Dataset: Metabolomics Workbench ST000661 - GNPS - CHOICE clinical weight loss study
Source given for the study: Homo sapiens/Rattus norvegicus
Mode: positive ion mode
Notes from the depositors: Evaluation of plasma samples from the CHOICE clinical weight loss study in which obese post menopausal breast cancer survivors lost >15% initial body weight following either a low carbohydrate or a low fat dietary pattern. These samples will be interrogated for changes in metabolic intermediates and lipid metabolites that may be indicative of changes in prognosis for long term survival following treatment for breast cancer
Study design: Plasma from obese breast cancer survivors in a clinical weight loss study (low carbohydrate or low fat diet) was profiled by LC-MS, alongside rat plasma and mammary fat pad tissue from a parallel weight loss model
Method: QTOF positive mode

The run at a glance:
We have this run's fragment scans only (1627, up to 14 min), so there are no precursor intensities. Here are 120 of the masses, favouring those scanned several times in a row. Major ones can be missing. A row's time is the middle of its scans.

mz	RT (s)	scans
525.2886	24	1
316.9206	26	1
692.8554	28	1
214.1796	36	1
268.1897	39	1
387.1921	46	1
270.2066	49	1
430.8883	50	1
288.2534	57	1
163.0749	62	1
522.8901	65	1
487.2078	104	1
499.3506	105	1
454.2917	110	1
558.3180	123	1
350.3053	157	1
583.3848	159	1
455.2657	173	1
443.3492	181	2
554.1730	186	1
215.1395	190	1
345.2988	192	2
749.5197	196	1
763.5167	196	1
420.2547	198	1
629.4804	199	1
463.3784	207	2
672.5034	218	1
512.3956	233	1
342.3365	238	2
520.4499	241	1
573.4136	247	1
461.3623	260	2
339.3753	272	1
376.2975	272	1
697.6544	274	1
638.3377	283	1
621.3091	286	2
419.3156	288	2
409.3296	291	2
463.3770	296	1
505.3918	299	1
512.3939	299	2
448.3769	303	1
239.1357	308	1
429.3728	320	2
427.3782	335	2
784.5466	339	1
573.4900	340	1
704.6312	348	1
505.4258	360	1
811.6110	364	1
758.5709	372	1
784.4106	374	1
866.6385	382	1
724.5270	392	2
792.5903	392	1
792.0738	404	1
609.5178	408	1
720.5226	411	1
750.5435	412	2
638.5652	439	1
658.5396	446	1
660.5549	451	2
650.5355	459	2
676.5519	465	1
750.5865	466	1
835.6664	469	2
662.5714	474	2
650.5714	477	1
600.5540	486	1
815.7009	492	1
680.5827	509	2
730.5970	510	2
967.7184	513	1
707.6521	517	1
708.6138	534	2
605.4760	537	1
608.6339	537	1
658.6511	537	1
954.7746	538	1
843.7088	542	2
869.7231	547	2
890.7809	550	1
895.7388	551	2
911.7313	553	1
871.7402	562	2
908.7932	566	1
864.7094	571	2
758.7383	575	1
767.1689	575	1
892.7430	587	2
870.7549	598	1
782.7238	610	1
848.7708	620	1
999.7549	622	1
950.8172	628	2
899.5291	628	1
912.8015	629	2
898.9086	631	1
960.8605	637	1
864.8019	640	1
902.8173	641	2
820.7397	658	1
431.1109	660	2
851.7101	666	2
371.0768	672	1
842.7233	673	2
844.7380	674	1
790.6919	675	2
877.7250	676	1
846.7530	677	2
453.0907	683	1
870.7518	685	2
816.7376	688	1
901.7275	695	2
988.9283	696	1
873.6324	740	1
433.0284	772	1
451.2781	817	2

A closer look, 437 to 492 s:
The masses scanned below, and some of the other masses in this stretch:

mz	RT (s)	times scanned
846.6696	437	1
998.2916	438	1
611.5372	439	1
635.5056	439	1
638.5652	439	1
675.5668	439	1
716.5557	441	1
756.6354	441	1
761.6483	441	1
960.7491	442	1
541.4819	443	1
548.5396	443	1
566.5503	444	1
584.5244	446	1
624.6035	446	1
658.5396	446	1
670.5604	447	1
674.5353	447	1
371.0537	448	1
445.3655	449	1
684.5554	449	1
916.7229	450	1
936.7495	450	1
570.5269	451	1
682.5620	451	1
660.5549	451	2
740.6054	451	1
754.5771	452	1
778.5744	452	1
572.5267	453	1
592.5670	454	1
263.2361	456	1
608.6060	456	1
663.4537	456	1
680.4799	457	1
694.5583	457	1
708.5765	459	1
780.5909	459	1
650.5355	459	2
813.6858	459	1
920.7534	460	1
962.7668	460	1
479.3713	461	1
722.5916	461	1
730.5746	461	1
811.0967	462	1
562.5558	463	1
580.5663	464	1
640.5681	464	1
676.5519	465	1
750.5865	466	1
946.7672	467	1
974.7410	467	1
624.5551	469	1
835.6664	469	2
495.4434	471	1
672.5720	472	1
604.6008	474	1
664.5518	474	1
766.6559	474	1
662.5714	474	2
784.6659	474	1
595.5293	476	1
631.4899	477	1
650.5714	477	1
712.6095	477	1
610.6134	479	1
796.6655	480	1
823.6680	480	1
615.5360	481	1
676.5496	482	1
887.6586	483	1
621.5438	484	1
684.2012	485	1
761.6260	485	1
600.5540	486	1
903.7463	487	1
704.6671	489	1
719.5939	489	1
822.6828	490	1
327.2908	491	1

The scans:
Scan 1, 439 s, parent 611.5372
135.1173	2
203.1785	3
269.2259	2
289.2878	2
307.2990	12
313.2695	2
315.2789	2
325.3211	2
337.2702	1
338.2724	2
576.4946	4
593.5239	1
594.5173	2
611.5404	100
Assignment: Small ions: 135.1173 C10H15+.

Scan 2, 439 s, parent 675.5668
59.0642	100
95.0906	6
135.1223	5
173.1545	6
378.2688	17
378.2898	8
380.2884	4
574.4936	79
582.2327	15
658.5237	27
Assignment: Ion formula probably C41H75N2O5+. Another ion of the same compound would help confirm this.

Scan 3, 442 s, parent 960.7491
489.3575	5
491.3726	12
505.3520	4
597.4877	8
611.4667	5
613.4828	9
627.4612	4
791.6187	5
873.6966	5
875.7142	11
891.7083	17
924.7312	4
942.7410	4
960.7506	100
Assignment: Losses from the precursor: H2O to 942.7410, 2 H2O to 924.7312.

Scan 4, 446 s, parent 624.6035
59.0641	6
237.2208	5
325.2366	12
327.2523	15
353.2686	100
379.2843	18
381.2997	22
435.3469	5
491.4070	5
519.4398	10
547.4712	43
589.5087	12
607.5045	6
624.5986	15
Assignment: Likely inorganic or metal-containing ion. A better scan would help confirm this.

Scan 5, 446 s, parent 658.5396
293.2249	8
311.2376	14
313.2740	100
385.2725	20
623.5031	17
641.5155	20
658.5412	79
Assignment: Level 3: DG 16:0_22:6 | C41H68O5 | [M+NH4]+. Chain lengths come from the fragments; sn-positions and double-bond positions are open.
Fragment ions:
  658.5412 = C41H72NO5+ (precursor)
  641.5155 = C41H69O5+ (loss of NH3)
  623.5031 = C41H67O4+ (loss of H2O + NH3)
  385.2725 = C25H37O3+
  313.2740 = C19H37O3+
  311.2376 = C22H31O+
  293.2249 = C22H29+

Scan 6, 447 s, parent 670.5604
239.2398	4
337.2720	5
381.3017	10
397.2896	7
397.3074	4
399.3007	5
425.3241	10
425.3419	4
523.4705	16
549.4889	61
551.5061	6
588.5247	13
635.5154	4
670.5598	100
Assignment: Ion formula probably C39H76NO7+.
Fragment ions:
  670.5598 = C39H76NO7+ (precursor)
  551.5061 = C35H67O4+
  549.4889 = C35H65O4+
  523.4705 = C33H63O4+
  425.3241 = C25H45O5+
  381.3017 = C23H41O4+
  337.2720 = C21H37O3+

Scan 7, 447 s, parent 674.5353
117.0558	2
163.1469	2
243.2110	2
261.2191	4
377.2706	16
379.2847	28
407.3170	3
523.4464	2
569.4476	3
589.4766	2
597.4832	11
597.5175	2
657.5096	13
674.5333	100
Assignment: Ion formula probably C41H72NO6+.
Fragment ions:
  674.5333 = C41H72NO6+ (precursor)
  657.5096 = C41H69O6+ (loss of NH3)
  407.3170 = C25H43O4+
  379.2847 = C23H39O4+
  377.2706 = C23H37O4+
  243.2110 = C18H27+

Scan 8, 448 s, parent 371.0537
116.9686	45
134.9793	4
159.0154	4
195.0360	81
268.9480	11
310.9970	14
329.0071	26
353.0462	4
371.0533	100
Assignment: Likely metal adduct ion.

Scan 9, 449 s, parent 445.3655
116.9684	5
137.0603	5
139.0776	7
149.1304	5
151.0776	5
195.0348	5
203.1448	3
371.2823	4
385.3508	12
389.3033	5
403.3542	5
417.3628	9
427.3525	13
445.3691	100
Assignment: Ion formula probably C29H49O3+. A better scan would help confirm this.

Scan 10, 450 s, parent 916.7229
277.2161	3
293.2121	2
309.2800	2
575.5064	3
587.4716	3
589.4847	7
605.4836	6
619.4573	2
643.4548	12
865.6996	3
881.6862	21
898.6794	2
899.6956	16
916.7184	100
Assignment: Ion formula probably C55H98NO9+.
Fragment ions:
  916.7184 = C55H98NO9+ (precursor)
  899.6956 = C55H95O9+ (loss of NH3)
  881.6862 = C55H93O8+ (loss of H2O + NH3)
  865.6996 = C51H95NO9+•
  643.4548 = C39H63O7+
  619.4573 = C37H63O7+
  589.4847 = C37H65O5+
  309.2800 = C20H37O2+
  293.2121 = C18H29O3+
  277.2161 = C18H29O2+

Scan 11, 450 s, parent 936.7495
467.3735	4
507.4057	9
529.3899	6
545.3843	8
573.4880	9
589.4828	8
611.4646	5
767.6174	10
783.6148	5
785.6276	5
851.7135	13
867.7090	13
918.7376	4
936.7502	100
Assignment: Losses from the precursor: H2O to 918.7376.

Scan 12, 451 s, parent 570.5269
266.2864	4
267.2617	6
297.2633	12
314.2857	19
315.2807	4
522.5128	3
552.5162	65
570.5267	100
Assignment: Losses from the precursor: H2O to 552.5162. Ranked ion formulas (unconfirmed): C38H68NO2+ 0.89; C35H72NO2S+ 0.09. The first would be C38H67NO2 as [M+H]+. Under C38H68NO2+: fragments: 552.5162 C38H66NO+, 314.2857 C22H36N+.

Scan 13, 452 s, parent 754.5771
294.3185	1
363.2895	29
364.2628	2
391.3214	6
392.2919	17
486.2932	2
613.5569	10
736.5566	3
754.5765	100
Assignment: Tentatively the lipid PE O-38:4 (C43H80NO7P, [M+H]+).
Fragment ions:
  754.5765 = C43H81NO7P+ (precursor)
  613.5569 = C41H73O3+
  392.2919 = C20H43NO4P+
  391.3214 = C25H43O3+
  363.2895 = C23H39O3+

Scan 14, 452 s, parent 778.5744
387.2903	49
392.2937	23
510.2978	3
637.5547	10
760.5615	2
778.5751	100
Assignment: Tentatively the lipid PE O-40:6 (C45H80NO7P, [M+H]+).
Fragment ions:
  778.5751 = C45H81NO7P+ (precursor)
  760.5615 = C45H79NO6P+ (loss of H2O)
  510.2978 = C27H45NO6P+
  387.2903 = C25H39O3+

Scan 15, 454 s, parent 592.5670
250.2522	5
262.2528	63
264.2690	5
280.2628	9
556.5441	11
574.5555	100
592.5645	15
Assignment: Tentatively the lipid Cer 38:2;O2 (C38H73NO3, [M+H]+).
Fragment ions:
  592.5645 = C38H74NO3+ (precursor)
  574.5555 = C38H72NO2+ (loss of H2O)
  556.5441 = C38H70NO+ (loss of 2 H2O)
  280.2628 = C18H34NO+
  264.2690 = C18H34N+
  262.2528 = C18H32N+
  250.2522 = C17H32N+

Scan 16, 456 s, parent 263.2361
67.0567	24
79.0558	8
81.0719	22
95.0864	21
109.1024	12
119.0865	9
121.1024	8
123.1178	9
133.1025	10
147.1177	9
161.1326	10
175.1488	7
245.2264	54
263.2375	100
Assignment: Composition C18H31O+; not identified further. Class: Fatty Acyls.
Fragment ions:
  263.2375 = C18H31O+ (precursor)
  245.2264 = C18H29+ (loss of H2O)
  175.1488 = C13H19+ (loss of C5H12O)
  161.1326 = C12H17+
  147.1177 = C11H15+
  123.1178 = C9H15+
  119.0865 = C9H11+
  95.0864 = C7H11+

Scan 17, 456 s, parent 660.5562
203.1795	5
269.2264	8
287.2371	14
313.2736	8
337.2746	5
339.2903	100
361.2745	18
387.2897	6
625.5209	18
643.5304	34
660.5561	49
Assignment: Level 3: DG 18:1_20:4 | C41H70O5 | [M+NH4]+.
Fragment ions:
  660.5561 = C41H74NO5+ (precursor)
  643.5304 = C41H71O5+ (loss of NH3)
  625.5209 = C41H69O4+ (loss of H2O + NH3)
  387.2897 = C25H39O3+
  361.2745 = C23H37O3+
  339.2903 = C21H39O3+
  337.2746 = C21H37O3+
  313.2736 = C19H37O3+
  287.2371 = C20H31O+
  269.2264 = C20H29+
  203.1795 = C15H23+

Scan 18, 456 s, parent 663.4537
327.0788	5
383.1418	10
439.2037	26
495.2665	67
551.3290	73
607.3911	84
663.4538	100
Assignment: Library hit: Tris(2,4-di-tert-butylphenyl)phosphate; C42H63O4P; [M+H]+; CC(C)(C)c1ccc(OP(=O)(Oc2ccc(C(C)(C)C)cc2C(C)(C)C)Oc2ccc(C(C)(C)C)cc2C(C)(C)C)c(C(C)(C)C)c1. Belongs to Organic acids and derivatives / Organic phosphoric acids and derivatives.
Fragment ions:
  663.4538 = C42H64O4P+ (precursor)
  607.3911 = C38H56O4P+ (loss of C4H8)
  551.3290 = C34H48O4P+
  495.2665 = C30H40O4P+
  439.2037 = C26H32O4P+
  383.1418 = C22H24O4P+

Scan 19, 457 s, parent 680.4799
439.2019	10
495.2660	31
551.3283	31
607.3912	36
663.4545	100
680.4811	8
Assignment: Comes out with scan 18, and the two masses fit one molecule, C42H63O4P, as [M+H]+ there and [M+NH4]+ here. Likely Tris(2,4-di-tert-butylphenyl)phosphate, CC(C)(C)c1ccc(OP(=O)(Oc2ccc(C(C)(C)C)cc2C(C)(C)C)Oc2ccc(C(C)(C)C)cc2C(C)(C)C)c(C(C)(C)C)c1 (C42H63O4P, [M+NH4]+). Class: Organic phosphoric acids and derivatives.
Ranked candidates for C42H63O4P [M+NH4]+:
  Tris(2,4-di-tert-butylphenyl)phosphate, CC(C)(C)c1ccc(OP(=O)(Oc2ccc(C(C)(C)C)cc2C(C)(C)C)Oc2ccc(C(C)(C)C)cc2C(C)(C)C)c(C(C)(C)C)c1: 73%
  tris(3,5-ditert-butylphenyl) phosphate, CC(C)(C)c1cc(OP(=O)(Oc2cc(C(C)(C)C)cc(C(C)(C)C)c2)Oc2cc(C(C)(C)C)cc(C(C)(C)C)c2)cc(C(C)(C)C)c1: 4%
  other: 23%
Fragment ions:
  680.4811 = C42H67NO4P+ (precursor)
  663.4545 = C42H64O4P+ (loss of NH3)
  607.3912 = C38H56O4P+ (loss of C4H11N)
  551.3283 = C34H48O4P+
  495.2660 = C30H40O4P+
  439.2019 = C26H32O4P+

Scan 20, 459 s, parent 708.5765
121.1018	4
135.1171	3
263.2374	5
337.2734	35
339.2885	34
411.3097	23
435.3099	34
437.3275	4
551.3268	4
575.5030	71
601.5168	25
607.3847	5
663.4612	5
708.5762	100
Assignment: Ion formula probably C42H78NO7+.
Fragment ions:
  708.5762 = C42H78NO7+ (precursor)
  601.5168 = C39H69O4+
  575.5030 = C37H67O4+
  437.3275 = C26H45O5+
  435.3099 = C26H43O5+
  411.3097 = C24H43O5+
  339.2885 = C21H39O3+
  337.2734 = C21H37O3+
  263.2374 = C18H31O+
  135.1171 = C10H15+
  121.1018 = C9H13+

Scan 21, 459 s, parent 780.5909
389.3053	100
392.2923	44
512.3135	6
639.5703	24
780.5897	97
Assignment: Tentatively the lipid PE O-40:5 (C45H82NO7P, [M+H]+).
Fragment ions:
  780.5897 = C45H83NO7P+ (precursor)
  639.5703 = C43H75O3+
  512.3135 = C27H47NO6P+
  392.2923 = C20H43NO4P+
  389.3053 = C25H41O3+

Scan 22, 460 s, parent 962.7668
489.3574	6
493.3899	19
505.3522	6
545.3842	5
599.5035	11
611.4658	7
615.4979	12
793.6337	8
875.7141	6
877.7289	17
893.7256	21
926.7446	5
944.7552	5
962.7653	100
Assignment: Losses from the precursor: H2O to 944.7552, 2 H2O to 926.7446.

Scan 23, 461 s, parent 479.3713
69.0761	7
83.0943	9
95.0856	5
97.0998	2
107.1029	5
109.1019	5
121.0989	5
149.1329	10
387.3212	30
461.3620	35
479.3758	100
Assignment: Losses from the precursor: H2O to 461.3620. Small ions: 149.1329 C11H17+, 109.1019 C8H13+, 95.0856 C7H11+. Ranked ion formulas (unconfirmed): C24H51N2O7+ 0.13.

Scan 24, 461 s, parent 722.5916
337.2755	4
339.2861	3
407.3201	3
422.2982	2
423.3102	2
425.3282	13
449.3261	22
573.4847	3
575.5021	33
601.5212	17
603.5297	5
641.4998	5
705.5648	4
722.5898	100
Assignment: Ion formula probably C43H80NO7+.
Fragment ions:
  722.5898 = C43H80NO7+ (precursor)
  705.5648 = C43H77O7+ (loss of NH3)
  601.5212 = C39H69O4+
  575.5021 = C37H67O4+
  449.3261 = C27H45O5+
  425.3282 = C25H45O5+
  423.3102 = C25H43O5+
  337.2755 = C21H37O3+

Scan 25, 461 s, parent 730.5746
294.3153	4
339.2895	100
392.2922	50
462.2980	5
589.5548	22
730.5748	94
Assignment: Tentatively the lipid PE O-36:2 (C41H80NO7P, [M+H]+).
Fragment ions:
  730.5748 = C41H81NO7P+ (precursor)
  589.5548 = C39H73O3+
  462.2980 = C23H45NO6P+
  392.2922 = C20H43NO4P+
  339.2895 = C21H39O3+
  294.3153 = C20H40N+

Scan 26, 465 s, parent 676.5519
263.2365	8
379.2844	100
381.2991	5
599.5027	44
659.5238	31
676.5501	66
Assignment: Ion formula probably C41H74NO6+.
Fragment ions:
  676.5501 = C41H74NO6+ (precursor)
  659.5238 = C41H71O6+ (loss of NH3)
  599.5027 = C39H67O4+ (loss of C2H7NO2)
  381.2991 = C23H41O4+
  379.2844 = C23H39O4+
  263.2365 = C18H31O+

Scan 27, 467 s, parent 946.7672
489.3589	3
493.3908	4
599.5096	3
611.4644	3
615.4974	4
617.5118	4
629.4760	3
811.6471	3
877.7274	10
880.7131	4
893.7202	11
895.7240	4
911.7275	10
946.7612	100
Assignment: Losses from the precursor: H2O + NH3 to 911.7275.

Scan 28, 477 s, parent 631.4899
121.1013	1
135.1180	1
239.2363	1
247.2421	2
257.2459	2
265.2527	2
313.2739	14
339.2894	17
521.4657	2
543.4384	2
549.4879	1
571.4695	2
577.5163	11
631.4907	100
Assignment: Ion formula probably C37H68NaO6+.
Fragment ions:
  571.4695 = C35H64NaO4+ (loss of C2H4O2)
  313.2739 = C19H37O3+
  265.2527 = C18H33O+
  247.2421 = C18H31+
  239.2363 = C16H31O+
  135.1180 = C10H15+
  121.1013 = C9H13+

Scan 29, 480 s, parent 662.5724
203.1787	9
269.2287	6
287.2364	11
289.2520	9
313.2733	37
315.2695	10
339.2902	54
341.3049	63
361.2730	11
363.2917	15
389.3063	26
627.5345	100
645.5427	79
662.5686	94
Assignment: DG 38:4, C41H72O5, [M+NH4]+; diacylglycerol by its class-specific fragments.
Fragment ions:
  662.5686 = C41H76NO5+ (precursor)
  645.5427 = C41H73O5+ (loss of NH3)
  627.5345 = C41H71O4+ (loss of H2O + NH3)
  389.3063 = C25H41O3+
  363.2917 = C23H39O3+
  361.2730 = C23H37O3+
  341.3049 = C21H41O3+
  339.2902 = C21H39O3+
  315.2695 = C22H35O+
  313.2733 = C19H37O3+
  289.2520 = C20H33O+
  287.2364 = C20H31O+
  203.1787 = C15H23+

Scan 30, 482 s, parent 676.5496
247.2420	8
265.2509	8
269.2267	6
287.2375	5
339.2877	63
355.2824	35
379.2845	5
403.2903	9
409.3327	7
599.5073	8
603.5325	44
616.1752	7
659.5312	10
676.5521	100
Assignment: Ion formula probably C41H74NO6+.
Fragment ions:
  676.5521 = C41H74NO6+ (precursor)
  603.5325 = C39H71O4+ (loss of C2H3NO2)
  599.5073 = C39H67O4+ (loss of C2H7NO2)
  409.3327 = C25H45O4+
  379.2845 = C23H39O4+
  339.2877 = C21H39O3+
  287.2375 = C20H31O+
  269.2267 = C20H29+
  247.2420 = C18H31+

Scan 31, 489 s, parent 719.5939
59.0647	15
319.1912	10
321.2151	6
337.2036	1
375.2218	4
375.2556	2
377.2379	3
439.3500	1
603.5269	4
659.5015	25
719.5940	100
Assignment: Composition C43H79N2O6+; not identified further. Another ion of the same compound would help confirm this.

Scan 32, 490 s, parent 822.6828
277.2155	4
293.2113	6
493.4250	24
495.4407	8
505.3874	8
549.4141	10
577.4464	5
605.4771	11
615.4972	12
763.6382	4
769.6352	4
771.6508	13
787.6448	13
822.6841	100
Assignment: Ion formula probably C49H92NO8+.
Fragment ions:
  822.6841 = C49H92NO8+ (precursor)
  787.6448 = C49H87O7+ (loss of H2O + NH3)
  769.6352 = C49H85O6+ (loss of 2 H2O + NH3)
  605.4771 = C37H65O6+
  577.4464 = C35H61O6+
  549.4141 = C33H57O6+
  505.3874 = C31H53O5+
  495.4407 = C31H59O4+
  493.4250 = C31H57O4+
  293.2113 = C18H29O3+
  277.2155 = C18H29O2+

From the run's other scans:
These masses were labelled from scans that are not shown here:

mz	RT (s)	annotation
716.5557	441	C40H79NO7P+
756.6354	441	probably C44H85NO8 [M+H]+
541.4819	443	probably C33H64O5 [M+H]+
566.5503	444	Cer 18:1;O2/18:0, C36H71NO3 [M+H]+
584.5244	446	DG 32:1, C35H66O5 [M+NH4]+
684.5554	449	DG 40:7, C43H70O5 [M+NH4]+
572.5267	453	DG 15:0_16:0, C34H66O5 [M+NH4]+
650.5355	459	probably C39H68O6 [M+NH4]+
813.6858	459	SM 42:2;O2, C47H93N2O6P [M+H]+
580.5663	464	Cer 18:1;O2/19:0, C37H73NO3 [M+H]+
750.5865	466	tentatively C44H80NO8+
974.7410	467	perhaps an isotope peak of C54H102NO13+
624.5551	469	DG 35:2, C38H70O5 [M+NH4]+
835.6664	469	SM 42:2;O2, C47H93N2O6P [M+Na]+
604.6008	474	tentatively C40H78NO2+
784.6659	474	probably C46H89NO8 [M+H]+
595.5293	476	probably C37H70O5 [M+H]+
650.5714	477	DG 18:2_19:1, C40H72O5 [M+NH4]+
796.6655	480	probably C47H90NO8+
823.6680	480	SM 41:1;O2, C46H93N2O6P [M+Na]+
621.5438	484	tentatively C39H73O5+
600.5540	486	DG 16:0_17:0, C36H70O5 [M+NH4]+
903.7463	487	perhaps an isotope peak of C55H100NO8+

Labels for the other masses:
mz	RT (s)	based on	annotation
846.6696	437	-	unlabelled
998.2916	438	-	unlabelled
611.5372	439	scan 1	unlabelled
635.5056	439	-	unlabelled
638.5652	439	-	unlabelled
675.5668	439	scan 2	tentatively C41H75N2O5+
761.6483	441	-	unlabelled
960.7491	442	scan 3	unlabelled
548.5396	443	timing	probably [M+H-H2O]+ of the molecule that gives 566.5503 (Cer 18:1;O2/18:0)
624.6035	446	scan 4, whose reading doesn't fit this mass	unlabelled
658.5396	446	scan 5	DG 16:0_22:6, C41H68O5 [M+NH4]+
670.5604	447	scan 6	tentatively C39H76NO7+
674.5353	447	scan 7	tentatively C41H72NO6+
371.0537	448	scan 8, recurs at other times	probably a metal adduct ion (perhaps background, or a peak's tail)
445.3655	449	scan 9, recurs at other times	tentatively C29H49O3+ (perhaps background, or a peak's tail)
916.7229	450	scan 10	tentatively C55H98NO9+
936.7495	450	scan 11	unlabelled
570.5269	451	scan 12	unlabelled
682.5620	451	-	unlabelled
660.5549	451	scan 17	DG 18:1_20:4, C41H70O5 [M+NH4]+
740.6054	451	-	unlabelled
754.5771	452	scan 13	tentatively PE O-38:4, C43H80NO7P [M+H]+
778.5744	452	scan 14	tentatively PE O-40:6, C45H80NO7P [M+H]+
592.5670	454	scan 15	tentatively Cer 38:2;O2, C38H73NO3 [M+H]+
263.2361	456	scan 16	C18H31O+
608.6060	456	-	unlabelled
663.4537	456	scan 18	putatively Tris(2,4-di-tert-butylphenyl)phosphate, C42H63O4P [M+H]+, usually a lab contaminant
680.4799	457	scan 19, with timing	probably [M+NH4]+ of the molecule that gives 663.4537 (putatively Tris(2,4-di-tert-butylphenyl)phosphate), usually a lab contaminant
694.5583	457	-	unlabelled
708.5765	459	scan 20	tentatively C42H78NO7+
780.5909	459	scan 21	tentatively PE O-40:5, C45H82NO7P [M+H]+
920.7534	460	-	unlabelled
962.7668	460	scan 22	unlabelled
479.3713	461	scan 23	unlabelled
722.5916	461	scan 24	tentatively C43H80NO7+
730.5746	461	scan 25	tentatively PE O-36:2, C41H80NO7P [M+H]+
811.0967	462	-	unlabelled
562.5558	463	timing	probably [M+H-H2O]+ of the molecule that gives 580.5663 (Cer 18:1;O2/19:0)
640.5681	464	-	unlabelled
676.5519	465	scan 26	tentatively C41H74NO6+
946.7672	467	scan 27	unlabelled
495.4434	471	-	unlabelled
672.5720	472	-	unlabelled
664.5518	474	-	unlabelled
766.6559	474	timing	probably [M+H-H2O]+ of the molecule that gives 784.6659 (C46H89NO8)
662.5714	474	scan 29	DG 38:4, C41H72O5 [M+NH4]+
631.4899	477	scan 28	tentatively C37H68NaO6+
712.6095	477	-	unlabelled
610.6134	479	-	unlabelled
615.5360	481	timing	probably [M+H-H2O]+ of the molecule that gives 650.5714 (DG 18:2_19:1)
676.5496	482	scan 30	tentatively C41H74NO6+
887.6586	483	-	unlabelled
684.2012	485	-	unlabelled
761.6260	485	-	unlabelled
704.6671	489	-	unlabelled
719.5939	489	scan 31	probably C43H79N2O6+
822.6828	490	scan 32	tentatively C49H92NO8+
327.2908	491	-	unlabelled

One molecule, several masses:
- At 444 s, 2 masses probably come from one molecule, Cer 18:1;O2/18:0 (C36H71NO3): 566.5503 [M+H]+ and 548.5396 [M+H-H2O]+.
- At 456 s, 2 masses probably come from one molecule, putatively Tris(2,4-di-tert-butylphenyl)phosphate (C42H63O4P), usually a lab contaminant: 663.4537 [M+H]+ and 680.4799 [M+NH4]+.
- At 464 s, 2 masses probably come from one molecule, Cer 18:1;O2/19:0 (C37H73NO3): 580.5663 [M+H]+ and 562.5558 [M+H-H2O]+.
- At 474 s, 2 masses probably come from one molecule, C46H89NO8: 784.6659 [M+H]+ and 766.6559 [M+H-H2O]+.
- At 477 s, 2 masses probably come from one molecule, DG 18:2_19:1 (C40H72O5): 650.5714 [M+NH4]+ and 615.5360 [M+H-H2O]+.